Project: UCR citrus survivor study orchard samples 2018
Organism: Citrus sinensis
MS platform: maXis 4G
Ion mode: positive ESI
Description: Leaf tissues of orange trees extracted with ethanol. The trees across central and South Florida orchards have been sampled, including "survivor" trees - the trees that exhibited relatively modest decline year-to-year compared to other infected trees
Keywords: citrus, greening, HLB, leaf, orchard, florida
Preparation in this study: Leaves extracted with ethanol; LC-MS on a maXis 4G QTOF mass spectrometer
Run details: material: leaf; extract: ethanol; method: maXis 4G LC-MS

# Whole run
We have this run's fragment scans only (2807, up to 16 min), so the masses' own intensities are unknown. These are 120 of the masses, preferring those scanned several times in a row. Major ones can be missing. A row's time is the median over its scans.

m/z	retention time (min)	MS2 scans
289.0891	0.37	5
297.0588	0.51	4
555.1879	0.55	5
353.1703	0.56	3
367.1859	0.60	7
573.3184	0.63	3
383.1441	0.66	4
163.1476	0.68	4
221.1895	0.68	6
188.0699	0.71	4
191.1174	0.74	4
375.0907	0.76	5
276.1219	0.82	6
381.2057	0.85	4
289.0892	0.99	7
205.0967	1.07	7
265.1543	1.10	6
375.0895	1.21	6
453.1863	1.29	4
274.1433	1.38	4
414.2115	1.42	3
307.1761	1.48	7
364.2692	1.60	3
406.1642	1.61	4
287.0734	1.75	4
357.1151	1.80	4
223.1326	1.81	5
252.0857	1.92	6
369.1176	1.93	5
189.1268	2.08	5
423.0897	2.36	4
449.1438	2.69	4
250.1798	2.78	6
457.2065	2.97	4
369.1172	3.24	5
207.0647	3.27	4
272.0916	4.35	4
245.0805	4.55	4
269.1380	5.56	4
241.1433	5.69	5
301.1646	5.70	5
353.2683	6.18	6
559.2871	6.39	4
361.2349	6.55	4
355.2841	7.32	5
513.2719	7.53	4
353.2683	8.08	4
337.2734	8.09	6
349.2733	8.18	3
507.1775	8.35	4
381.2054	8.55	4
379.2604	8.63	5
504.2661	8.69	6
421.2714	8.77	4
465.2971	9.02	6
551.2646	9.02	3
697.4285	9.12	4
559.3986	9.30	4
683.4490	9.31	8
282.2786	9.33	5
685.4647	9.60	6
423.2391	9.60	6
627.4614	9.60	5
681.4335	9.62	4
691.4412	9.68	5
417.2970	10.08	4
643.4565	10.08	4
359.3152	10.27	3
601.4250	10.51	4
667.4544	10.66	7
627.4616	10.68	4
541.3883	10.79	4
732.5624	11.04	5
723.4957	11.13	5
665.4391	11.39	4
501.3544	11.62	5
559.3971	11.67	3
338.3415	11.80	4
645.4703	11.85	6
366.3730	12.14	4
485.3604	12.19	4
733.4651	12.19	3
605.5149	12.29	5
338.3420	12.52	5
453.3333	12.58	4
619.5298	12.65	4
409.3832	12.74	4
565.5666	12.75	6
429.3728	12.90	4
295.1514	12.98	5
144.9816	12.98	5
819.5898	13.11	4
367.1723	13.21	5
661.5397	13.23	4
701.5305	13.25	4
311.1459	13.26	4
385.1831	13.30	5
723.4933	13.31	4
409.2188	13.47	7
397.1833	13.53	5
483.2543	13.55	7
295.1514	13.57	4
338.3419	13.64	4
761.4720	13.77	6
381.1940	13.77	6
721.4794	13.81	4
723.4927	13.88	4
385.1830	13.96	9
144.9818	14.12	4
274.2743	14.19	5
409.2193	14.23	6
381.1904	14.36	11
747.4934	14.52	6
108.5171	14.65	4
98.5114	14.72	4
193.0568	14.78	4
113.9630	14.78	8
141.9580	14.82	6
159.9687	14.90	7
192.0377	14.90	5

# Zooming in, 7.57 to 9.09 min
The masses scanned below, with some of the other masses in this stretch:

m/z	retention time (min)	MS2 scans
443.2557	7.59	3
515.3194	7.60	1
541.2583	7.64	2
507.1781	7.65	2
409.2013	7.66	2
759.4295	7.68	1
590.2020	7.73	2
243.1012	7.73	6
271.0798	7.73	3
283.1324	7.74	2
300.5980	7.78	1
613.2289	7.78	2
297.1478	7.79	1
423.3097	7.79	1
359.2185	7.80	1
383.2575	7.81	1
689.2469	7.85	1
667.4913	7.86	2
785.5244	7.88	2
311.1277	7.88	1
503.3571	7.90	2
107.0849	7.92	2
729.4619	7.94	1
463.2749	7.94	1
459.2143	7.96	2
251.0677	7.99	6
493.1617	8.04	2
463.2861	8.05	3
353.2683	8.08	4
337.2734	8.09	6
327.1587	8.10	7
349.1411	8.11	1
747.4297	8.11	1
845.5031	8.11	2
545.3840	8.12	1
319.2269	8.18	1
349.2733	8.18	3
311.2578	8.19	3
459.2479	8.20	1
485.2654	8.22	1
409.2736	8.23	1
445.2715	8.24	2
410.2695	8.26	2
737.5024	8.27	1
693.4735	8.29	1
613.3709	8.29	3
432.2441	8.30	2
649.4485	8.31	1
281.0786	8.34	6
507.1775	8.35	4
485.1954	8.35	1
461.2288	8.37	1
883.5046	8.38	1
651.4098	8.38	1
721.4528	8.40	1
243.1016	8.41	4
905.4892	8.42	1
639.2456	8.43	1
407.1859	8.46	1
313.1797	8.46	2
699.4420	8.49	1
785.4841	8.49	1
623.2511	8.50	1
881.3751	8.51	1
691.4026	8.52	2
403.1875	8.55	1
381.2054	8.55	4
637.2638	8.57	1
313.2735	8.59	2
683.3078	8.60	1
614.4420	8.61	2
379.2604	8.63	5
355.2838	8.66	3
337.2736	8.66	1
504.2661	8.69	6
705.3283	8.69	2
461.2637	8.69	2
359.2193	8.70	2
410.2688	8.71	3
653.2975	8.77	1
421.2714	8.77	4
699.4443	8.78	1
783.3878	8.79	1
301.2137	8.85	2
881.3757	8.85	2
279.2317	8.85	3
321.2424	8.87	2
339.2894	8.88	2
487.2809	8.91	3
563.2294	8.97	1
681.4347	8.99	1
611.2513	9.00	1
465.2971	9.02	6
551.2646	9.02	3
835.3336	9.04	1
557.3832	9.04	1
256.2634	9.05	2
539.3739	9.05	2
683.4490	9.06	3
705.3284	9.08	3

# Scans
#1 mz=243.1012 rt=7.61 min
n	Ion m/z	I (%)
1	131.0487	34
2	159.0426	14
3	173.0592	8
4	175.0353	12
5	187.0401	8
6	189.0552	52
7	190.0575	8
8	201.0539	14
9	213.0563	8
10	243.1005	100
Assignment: Composition C15H15O3+; not identified further. A better scan would help confirm this.

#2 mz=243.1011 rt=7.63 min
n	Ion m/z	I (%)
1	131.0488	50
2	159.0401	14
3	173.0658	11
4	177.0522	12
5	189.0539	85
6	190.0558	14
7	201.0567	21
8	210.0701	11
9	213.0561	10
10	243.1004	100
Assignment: Composition C15H15O3+; not identified further. A better scan would help confirm this.
Possible structures for C15H16O4 [M+H-H2O]+ (probability): Auraptenol, C=C(C)C(O)Cc1c(OC)ccc2ccc(=O)oc12, p=19%; Micromarin F, COc1ccc2ccc(=O)oc2c1CC=C(C)CO, p=6%; not listed, p=75%
Peak formulas, by exact mass: 131.0488 = C9H7O+ (C6H8O2 lost); 189.0539 = C11H9O3+ (C4H6 lost); 243.1004 = C15H15O3+ precursor

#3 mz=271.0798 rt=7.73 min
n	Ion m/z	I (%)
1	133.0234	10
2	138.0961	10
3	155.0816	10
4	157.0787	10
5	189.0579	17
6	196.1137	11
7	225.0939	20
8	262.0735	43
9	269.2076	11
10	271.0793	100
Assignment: Not annotated.

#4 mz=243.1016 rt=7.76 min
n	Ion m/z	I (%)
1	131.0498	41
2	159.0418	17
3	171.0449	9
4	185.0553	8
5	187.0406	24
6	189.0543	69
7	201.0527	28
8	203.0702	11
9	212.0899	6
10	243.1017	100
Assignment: Composition C15H15O3+; not identified further. A better scan would help confirm this.

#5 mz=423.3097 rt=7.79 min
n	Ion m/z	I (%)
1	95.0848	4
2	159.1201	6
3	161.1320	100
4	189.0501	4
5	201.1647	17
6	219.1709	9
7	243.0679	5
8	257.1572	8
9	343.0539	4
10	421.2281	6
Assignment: Best ion formula, uncertain: C25H43O5+.
Possible structures for C25H42O5 [M+H]+ (probability): 7-Methyl-cholic acid, CC(CCC(=O)O)C1CCC2C3C(CC(O)C12C)C1(C)CCC(O)CC1CC3(C)O, p=19%; CC(CC(C)C1CCC2C3C(O)C(O)C4CC(O)CCC4(C)C3CCC12C)C(=O)O, p=3%; not listed, p=78%
Peak formulas, by exact mass: 95.0848 = C7H11+; 161.1320 = C12H17+

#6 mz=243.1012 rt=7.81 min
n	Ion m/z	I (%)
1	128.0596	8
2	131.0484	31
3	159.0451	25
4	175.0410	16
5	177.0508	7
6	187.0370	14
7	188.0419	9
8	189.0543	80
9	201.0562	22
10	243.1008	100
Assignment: Composition C15H15O3+; not identified further. Likely class: Coumarins and derivatives. A better scan would help confirm this.
Possible structures for C15H16O4 [M+H-H2O]+ (probability): Auraptenol, C=C(C)C(O)Cc1c(OC)ccc2ccc(=O)oc12, p=7%; Micromarin F, COc1ccc2ccc(=O)oc2c1CC=C(C)CO, p=4%; not listed, p=89%
Peak formulas, by exact mass: 131.0484 = C9H7O+ (C6H8O2 lost); 189.0543 = C11H9O3+ (C4H6 lost); 243.1008 = C15H15O3+ precursor

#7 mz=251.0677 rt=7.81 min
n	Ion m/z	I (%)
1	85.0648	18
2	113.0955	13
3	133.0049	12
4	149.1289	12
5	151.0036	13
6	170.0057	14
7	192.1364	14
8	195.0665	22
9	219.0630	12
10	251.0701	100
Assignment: By mass alone: 113.0955 C7H13O+, 85.0648 C5H9O+.

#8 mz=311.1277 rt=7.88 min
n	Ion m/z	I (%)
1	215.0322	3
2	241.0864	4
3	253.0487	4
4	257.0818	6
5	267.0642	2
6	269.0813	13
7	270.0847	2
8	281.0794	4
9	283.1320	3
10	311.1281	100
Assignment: Likely formula C19H18O4 ([M+H]+, ion C19H19O4+).

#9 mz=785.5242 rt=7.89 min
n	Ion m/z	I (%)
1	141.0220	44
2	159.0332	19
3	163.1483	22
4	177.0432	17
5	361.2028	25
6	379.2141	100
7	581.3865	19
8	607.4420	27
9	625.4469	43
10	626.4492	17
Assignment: Not annotated.

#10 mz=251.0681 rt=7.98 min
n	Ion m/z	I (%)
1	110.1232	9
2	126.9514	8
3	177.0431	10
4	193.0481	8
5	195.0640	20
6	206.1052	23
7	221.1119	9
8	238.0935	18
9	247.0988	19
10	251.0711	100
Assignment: No confident match or formula.

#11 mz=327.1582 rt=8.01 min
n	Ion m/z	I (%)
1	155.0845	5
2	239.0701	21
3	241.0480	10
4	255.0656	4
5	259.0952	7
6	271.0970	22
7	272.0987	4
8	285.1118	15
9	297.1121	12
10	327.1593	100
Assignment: Likely formula C20H22O4 ([M+H]+, ion C20H23O4+).
Possible structures for C20H22O4 [M+H]+ (probability): Dentatin, C=CC(C)(C)c1c2c(c(OC)c3ccc(=O)oc13)C=CC(C)(C)O2, p=29%; C=CC(C)(C)c1c(OC)c2c(c3ccc(=O)oc13)OC(C)(C)C=C2, p=17%; not listed, p=54%
Peak formulas, by exact mass: 155.0845 = C12H11+ (C8H12O4 lost); 239.0701 = C15H11O3+ (C5H12O lost); 241.0480 = C14H9O4+ (C6H14 lost); 259.0952 = C15H15O4+ (C5H8 lost); 285.1118 = C17H17O4+ (C3H6 lost); 297.1121 = C18H17O4+ (C2H6 lost); 327.1593 = C20H23O4+ precursor

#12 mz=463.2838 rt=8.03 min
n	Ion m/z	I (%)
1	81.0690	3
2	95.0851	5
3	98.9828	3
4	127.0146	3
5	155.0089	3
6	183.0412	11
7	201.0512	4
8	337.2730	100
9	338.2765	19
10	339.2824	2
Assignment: Tentatively CCCCCC=CCC=CCCCCCCCC(=O)OCC(O)COP(=O)(O)OCC or a related isomer (C23H43O7P, [M+H]+). Likely class: Glycerophospholipids.
Possible structures for C23H43O7P [M+H]+ (probability): CCCCCC=CCC=CCCCCCCCC(=O)OCC(O)COP(=O)(O)OCC, p=41%; CCCCCC=CCC=CCCCCCCCC(=O)OC(CO)COP(=O)(O)OCC (in silico), p=5%; not listed, p=54%
Peak formulas, by exact mass: 95.0851 = C7H11+; 183.0412 = C5H12O5P+; 201.0512 = C5H14O6P+; 337.2730 = C21H37O3+ (C2H7O4P lost)

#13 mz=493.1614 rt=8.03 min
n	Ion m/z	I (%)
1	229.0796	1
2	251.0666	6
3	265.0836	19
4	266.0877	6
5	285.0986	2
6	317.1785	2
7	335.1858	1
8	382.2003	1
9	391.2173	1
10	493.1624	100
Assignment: Likely formula C29H26O6 ([M+Na]+, ion C29H26NaO6+). Likely class: Coumarins and derivatives. This ion alone may not settle the call.
Peak formulas, by exact mass: 251.0666 = C14H12NaO3+; 265.0836 = C15H14NaO3+; 493.1624 = C29H26NaO6+ precursor

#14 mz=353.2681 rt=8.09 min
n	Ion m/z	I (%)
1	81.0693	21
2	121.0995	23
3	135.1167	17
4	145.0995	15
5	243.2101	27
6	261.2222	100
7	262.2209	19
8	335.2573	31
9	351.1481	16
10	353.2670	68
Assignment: Composition C21H37O4+; not identified further.

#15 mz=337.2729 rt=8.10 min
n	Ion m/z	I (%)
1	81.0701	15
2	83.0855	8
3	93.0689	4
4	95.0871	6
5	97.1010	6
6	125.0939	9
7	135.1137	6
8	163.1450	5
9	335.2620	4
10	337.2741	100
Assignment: Composition C21H37O3+; not identified further.

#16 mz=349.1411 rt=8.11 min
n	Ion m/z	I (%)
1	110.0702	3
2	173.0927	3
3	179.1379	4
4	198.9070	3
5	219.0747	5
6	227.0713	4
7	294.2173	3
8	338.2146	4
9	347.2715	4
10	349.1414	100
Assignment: Best ion formula, uncertain: C20H22NaO4+. A better scan would help confirm this.

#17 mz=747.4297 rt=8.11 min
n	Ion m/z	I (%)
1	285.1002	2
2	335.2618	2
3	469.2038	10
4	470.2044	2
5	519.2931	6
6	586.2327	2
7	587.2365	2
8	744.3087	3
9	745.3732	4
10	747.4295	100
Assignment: No annotation.

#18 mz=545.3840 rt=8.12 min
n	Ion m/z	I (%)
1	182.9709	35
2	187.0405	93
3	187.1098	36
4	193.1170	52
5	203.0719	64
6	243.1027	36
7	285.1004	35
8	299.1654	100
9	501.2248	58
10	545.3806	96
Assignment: No annotation.

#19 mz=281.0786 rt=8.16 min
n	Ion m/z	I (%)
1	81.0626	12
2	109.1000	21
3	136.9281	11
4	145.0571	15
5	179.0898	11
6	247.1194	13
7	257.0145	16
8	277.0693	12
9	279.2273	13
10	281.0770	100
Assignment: Best ion formula, uncertain: C15H14NaO4+. A better scan would help confirm this. Much of the strong signal is not assigned to this ion.

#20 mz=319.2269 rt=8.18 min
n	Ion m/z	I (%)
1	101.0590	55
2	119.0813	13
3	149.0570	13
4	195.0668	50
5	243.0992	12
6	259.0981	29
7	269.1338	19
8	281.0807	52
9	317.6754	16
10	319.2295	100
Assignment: By mass alone: 119.0813 C4H11N2O2+.

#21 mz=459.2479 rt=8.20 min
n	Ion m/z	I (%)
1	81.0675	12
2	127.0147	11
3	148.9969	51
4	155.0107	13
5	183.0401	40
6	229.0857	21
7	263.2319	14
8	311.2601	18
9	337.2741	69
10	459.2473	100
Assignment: Likely formula C21H41O7P ([M+Na]+, ion C21H41NaO7P+). Likely class: Glycerophospholipids. A better scan would help confirm this.
Possible structures for C21H41O7P [M+Na]+ (probability): CCCCCCC=CCCCCCCCC(=O)OCC(O)COP(=O)(O)OCC (in silico), p=10%; CCCCCCC=CCCCCCCCC(=O)OCC(O)COP(=O)(OC)OC (in silico), p=5%; not listed, p=85%
Peak formulas, by exact mass: 148.9969 = C2H7NaO4P+; 459.2473 = C21H41NaO7P+ precursor

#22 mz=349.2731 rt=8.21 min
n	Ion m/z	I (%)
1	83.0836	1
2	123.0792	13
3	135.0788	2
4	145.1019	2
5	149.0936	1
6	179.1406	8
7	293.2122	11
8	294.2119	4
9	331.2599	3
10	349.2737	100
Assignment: Composition C22H37O3+; not identified further.

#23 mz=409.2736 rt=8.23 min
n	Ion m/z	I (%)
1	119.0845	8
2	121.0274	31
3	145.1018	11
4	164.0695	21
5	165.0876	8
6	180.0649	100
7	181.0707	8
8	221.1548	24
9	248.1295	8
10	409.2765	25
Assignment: Best ion formula, uncertain: C27H37O3+. A better scan would help confirm this. Much of the strong signal is not assigned to this ion.

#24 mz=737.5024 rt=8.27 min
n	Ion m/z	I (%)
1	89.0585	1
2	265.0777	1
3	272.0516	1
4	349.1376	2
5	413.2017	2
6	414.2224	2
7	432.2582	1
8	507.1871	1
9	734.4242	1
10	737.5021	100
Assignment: Best ion formula, uncertain: C36H74NaO13+. This ion alone may not settle the call.

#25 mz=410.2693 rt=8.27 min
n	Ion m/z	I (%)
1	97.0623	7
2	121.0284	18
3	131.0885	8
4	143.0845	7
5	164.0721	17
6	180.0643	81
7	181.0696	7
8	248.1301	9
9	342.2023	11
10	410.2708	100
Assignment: By mass alone: 143.0845 C11H11+.

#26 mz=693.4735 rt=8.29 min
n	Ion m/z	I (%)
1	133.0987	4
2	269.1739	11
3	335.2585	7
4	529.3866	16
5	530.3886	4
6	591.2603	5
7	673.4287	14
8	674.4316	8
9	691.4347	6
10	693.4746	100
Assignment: Best ion formula, uncertain: C34H70NaO12+. This ion alone may not settle the call.

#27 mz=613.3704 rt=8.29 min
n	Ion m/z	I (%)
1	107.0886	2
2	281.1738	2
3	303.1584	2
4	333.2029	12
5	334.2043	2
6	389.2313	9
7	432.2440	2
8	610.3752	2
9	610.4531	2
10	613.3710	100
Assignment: Best ion formula, uncertain: C34H54NaO8+.
Peak formulas, by exact mass: 281.1738 = C16H25O4+; 303.1584 = C18H23O4+; 333.2029 = C18H30NaO4+; 389.2313 = C23H33O5+; 613.3710 = C34H54NaO8+ precursor

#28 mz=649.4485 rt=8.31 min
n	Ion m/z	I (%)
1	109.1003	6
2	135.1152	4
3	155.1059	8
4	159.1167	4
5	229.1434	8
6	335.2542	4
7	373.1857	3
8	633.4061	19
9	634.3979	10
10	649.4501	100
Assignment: Best ion formula, uncertain: C32H66NaO11+. This ion alone may not settle the call.

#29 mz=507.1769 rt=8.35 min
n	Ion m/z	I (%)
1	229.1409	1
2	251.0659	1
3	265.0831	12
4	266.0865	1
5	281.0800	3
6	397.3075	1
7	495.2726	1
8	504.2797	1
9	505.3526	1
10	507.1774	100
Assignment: Best ion formula, uncertain: C30H28NaO6+.
Peak formulas, by exact mass: 251.0659 = C14H12NaO3+; 265.0831 = C15H14NaO3+; 281.0800 = C17H13O4+; 507.1774 = C30H28NaO6+ precursor

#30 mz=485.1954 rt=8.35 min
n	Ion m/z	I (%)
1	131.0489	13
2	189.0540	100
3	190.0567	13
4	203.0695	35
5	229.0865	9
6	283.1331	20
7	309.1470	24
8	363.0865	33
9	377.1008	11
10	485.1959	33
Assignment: Likely formula C30H28O6 ([M+H]+, ion C30H29O6+). Likely class: Coumarins and derivatives.
Peak formulas, by exact mass: 131.0489 = C9H7O+; 189.0540 = C11H9O3+; 203.0695 = C12H11O3+; 309.1470 = C20H21O3+ (C10H8O3 lost); 377.1008 = C22H17O6+ (C8H12 lost); 485.1959 = C30H29O6+ precursor

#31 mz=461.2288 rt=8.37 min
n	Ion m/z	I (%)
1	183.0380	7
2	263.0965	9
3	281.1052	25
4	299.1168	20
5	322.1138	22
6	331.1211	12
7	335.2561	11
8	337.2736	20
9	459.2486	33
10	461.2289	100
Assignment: Unknown.

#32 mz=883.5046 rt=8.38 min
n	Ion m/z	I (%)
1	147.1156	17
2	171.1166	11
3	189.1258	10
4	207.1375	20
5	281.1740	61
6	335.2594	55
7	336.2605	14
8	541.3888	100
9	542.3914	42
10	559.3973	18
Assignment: Likely formula C46H74O16 ([M+H]+, ion C46H75O16+).
Peak formulas, by exact mass: 147.1156 = C11H15+; 171.1166 = C13H15+; 189.1258 = C13H17O+; 207.1375 = C13H19O2+; 281.1740 = C16H25O4+; 541.3888 = C34H53O5+; 559.3973 = C34H55O6+

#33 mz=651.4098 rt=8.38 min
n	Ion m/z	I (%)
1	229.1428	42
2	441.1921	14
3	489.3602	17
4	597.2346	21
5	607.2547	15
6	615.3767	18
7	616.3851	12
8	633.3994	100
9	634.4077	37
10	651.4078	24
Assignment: Best ion formula, uncertain: C36H59O10+.
Peak formulas, by exact mass: 229.1428 = C12H21O4+; 633.3994 = C36H57O9+ (H2O lost); 634.4077 = C36H58O9+•; 651.4078 = C36H59O10+ precursor

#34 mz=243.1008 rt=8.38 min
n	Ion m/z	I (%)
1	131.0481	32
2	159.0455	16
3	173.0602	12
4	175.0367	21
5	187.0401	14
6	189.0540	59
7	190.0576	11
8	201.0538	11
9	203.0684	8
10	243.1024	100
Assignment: Losses from the precursor: C3H6 to 201.0538.

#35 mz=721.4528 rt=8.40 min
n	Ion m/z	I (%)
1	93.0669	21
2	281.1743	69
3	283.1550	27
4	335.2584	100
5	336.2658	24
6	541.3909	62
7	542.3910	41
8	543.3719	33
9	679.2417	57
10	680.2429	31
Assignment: Losses from the precursor: C6H12O6 to 541.3909.

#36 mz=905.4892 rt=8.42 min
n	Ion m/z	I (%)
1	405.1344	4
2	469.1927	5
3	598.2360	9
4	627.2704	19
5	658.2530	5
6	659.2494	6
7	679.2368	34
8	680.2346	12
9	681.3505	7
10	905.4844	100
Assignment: Comes out with scan 32, and together they fit one molecule, C46H74O16, as [M+H]+ there and [M+Na]+ here. That would make the ion C46H74NaO16+.

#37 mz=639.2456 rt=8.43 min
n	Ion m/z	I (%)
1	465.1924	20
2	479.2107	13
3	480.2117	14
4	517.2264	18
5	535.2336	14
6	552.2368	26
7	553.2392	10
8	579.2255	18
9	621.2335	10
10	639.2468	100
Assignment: Losses from the precursor: H2O to 621.2335, C2H4O2 to 579.2255.

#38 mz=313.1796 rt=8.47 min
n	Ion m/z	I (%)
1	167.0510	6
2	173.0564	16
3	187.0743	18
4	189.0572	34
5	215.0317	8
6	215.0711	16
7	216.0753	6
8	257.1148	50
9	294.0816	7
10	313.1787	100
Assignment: Best ion formula, uncertain: C20H25O3+.

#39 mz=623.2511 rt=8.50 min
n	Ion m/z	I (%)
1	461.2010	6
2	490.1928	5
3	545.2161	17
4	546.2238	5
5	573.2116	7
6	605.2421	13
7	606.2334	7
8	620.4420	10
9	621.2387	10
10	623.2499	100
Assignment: Best ion formula, uncertain: C25H44NaO16+.

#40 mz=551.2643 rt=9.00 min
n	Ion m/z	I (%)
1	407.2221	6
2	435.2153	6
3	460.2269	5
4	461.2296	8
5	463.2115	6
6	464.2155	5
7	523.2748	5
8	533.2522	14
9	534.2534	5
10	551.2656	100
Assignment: Losses from the precursor: H2O to 533.2522. Ranked ion formulas (unconfirmed): C33H35N4O4+, score 0.23.

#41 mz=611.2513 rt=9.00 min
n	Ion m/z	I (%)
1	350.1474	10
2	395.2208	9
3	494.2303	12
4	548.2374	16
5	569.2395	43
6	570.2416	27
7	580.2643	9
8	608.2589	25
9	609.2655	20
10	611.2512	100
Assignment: Losses from the precursor: C2H2O to 569.2395.

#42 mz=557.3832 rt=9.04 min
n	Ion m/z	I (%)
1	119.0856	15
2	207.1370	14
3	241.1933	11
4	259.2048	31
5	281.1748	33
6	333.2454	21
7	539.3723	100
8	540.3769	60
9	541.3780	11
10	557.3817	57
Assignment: Composition C34H53O6+; not identified further.
Peak formulas, by exact mass: 119.0856 = C9H11+; 207.1370 = C13H19O2+; 241.1933 = C18H25+; 259.2048 = C18H27O+; 281.1748 = C16H25O4+; 539.3723 = C34H51O5+ (H2O lost); 540.3769 = C34H52O5+•; 557.3817 = C34H53O6+ precursor

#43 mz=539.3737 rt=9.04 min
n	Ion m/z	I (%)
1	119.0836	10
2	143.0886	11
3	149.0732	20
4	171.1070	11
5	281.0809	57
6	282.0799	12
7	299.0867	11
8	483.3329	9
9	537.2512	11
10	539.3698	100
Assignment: Best ion formula, uncertain: C34H51O5+. A better scan would help confirm this.

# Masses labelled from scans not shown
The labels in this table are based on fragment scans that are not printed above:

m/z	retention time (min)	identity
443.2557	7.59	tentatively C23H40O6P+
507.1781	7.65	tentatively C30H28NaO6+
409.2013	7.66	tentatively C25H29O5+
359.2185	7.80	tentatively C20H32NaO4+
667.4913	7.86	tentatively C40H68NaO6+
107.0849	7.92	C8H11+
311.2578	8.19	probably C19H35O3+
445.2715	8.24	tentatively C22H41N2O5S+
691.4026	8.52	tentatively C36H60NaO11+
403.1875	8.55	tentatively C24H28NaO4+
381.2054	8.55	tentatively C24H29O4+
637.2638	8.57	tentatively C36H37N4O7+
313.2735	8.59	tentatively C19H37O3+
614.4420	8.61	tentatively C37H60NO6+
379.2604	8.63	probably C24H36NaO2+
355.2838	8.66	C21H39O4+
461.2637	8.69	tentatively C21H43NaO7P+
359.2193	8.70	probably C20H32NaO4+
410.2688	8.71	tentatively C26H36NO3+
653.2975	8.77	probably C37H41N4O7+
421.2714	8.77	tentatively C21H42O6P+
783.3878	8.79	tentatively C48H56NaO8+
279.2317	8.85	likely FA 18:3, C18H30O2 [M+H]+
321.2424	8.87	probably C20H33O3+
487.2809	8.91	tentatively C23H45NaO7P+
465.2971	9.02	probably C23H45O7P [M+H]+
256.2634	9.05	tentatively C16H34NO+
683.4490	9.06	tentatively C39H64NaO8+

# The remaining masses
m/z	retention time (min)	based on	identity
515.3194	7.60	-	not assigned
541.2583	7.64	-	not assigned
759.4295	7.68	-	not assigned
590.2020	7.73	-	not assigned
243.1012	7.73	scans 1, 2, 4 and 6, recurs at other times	probably C15H15O3+ (perhaps background, or a peak's tail)
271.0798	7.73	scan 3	not assigned
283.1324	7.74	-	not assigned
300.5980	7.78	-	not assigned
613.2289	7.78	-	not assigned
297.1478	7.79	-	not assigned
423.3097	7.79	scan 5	tentatively C25H43O5+
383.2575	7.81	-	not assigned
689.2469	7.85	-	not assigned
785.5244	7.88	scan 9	not assigned
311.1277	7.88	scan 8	probably C19H18O4 [M+H]+
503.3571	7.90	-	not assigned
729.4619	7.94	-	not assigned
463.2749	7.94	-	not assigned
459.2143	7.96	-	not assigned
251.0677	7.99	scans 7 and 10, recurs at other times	not assigned (perhaps background, or a peak's tail)
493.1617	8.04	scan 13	probably C29H26O6 [M+Na]+
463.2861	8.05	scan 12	tentatively CCCCCC=CCC=CCCCCCCCC(=O)OCC(O)COP(=O)(O)OCC or an isomer, C23H43O7P [M+H]+
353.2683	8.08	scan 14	probably C21H37O4+
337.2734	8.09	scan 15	probably C21H37O3+
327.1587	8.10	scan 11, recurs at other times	probably C20H22O4 [M+H]+ (perhaps background, or a peak's tail)
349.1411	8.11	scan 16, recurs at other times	tentatively C20H22NaO4+ (perhaps background, or a peak's tail)
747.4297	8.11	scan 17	not assigned
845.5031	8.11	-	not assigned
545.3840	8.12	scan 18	not assigned
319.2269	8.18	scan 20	not assigned
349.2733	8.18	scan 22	probably C22H37O3+
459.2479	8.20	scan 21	probably C21H41O7P [M+Na]+
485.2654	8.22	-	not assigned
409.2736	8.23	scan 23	tentatively C27H37O3+ (the spectrum may be mixed)
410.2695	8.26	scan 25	not assigned
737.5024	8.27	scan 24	tentatively C36H74NaO13+
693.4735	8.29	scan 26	tentatively C34H70NaO12+
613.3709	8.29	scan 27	tentatively C34H54NaO8+
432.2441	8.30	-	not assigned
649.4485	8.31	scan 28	tentatively C32H66NaO11+
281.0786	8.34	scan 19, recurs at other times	tentatively C15H14NaO4+ (the spectrum may be mixed) (perhaps background, or a peak's tail)
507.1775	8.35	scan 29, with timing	probably [M+Na]+ of the molecule that gives 485.1954 (C30H28O6)
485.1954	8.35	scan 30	probably C30H28O6 [M+H]+
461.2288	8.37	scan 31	not assigned
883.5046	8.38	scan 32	probably C46H74O16 [M+H]+
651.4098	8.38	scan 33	tentatively C36H59O10+
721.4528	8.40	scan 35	not assigned
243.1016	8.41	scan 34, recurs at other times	not assigned (perhaps background, or a peak's tail)
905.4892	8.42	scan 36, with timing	probably [M+Na]+ of the molecule that gives 883.5046 (C46H74O16)
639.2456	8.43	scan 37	not assigned
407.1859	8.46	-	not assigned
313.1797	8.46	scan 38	tentatively C20H25O3+
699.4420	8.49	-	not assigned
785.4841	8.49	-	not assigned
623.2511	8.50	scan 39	tentatively C25H44NaO16+
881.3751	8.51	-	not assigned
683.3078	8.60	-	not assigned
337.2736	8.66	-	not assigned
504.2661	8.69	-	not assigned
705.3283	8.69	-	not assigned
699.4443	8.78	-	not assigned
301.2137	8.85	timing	probably [M+Na]+ of the molecule that gives 279.2317 (likely FA 18:3)
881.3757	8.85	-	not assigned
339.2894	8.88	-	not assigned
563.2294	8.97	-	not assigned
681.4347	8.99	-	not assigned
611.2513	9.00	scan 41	not assigned
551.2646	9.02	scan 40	not assigned
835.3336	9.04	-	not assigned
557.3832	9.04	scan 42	C34H53O6+
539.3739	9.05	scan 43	tentatively C34H51O5+
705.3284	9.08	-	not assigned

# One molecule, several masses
- At 8.35 min, 2 masses probably come from one molecule, C30H28O6: 485.1954 [M+H]+ and 507.1775 [M+Na]+.
- At 8.38 min, 2 masses probably come from one molecule, C46H74O16: 883.5046 [M+H]+ and 905.4892 [M+Na]+.
- At 8.85 min, 2 masses probably come from one molecule, likely FA 18:3 (C18H30O2): 279.2317 [M+H]+ and 301.2137 [M+Na]+.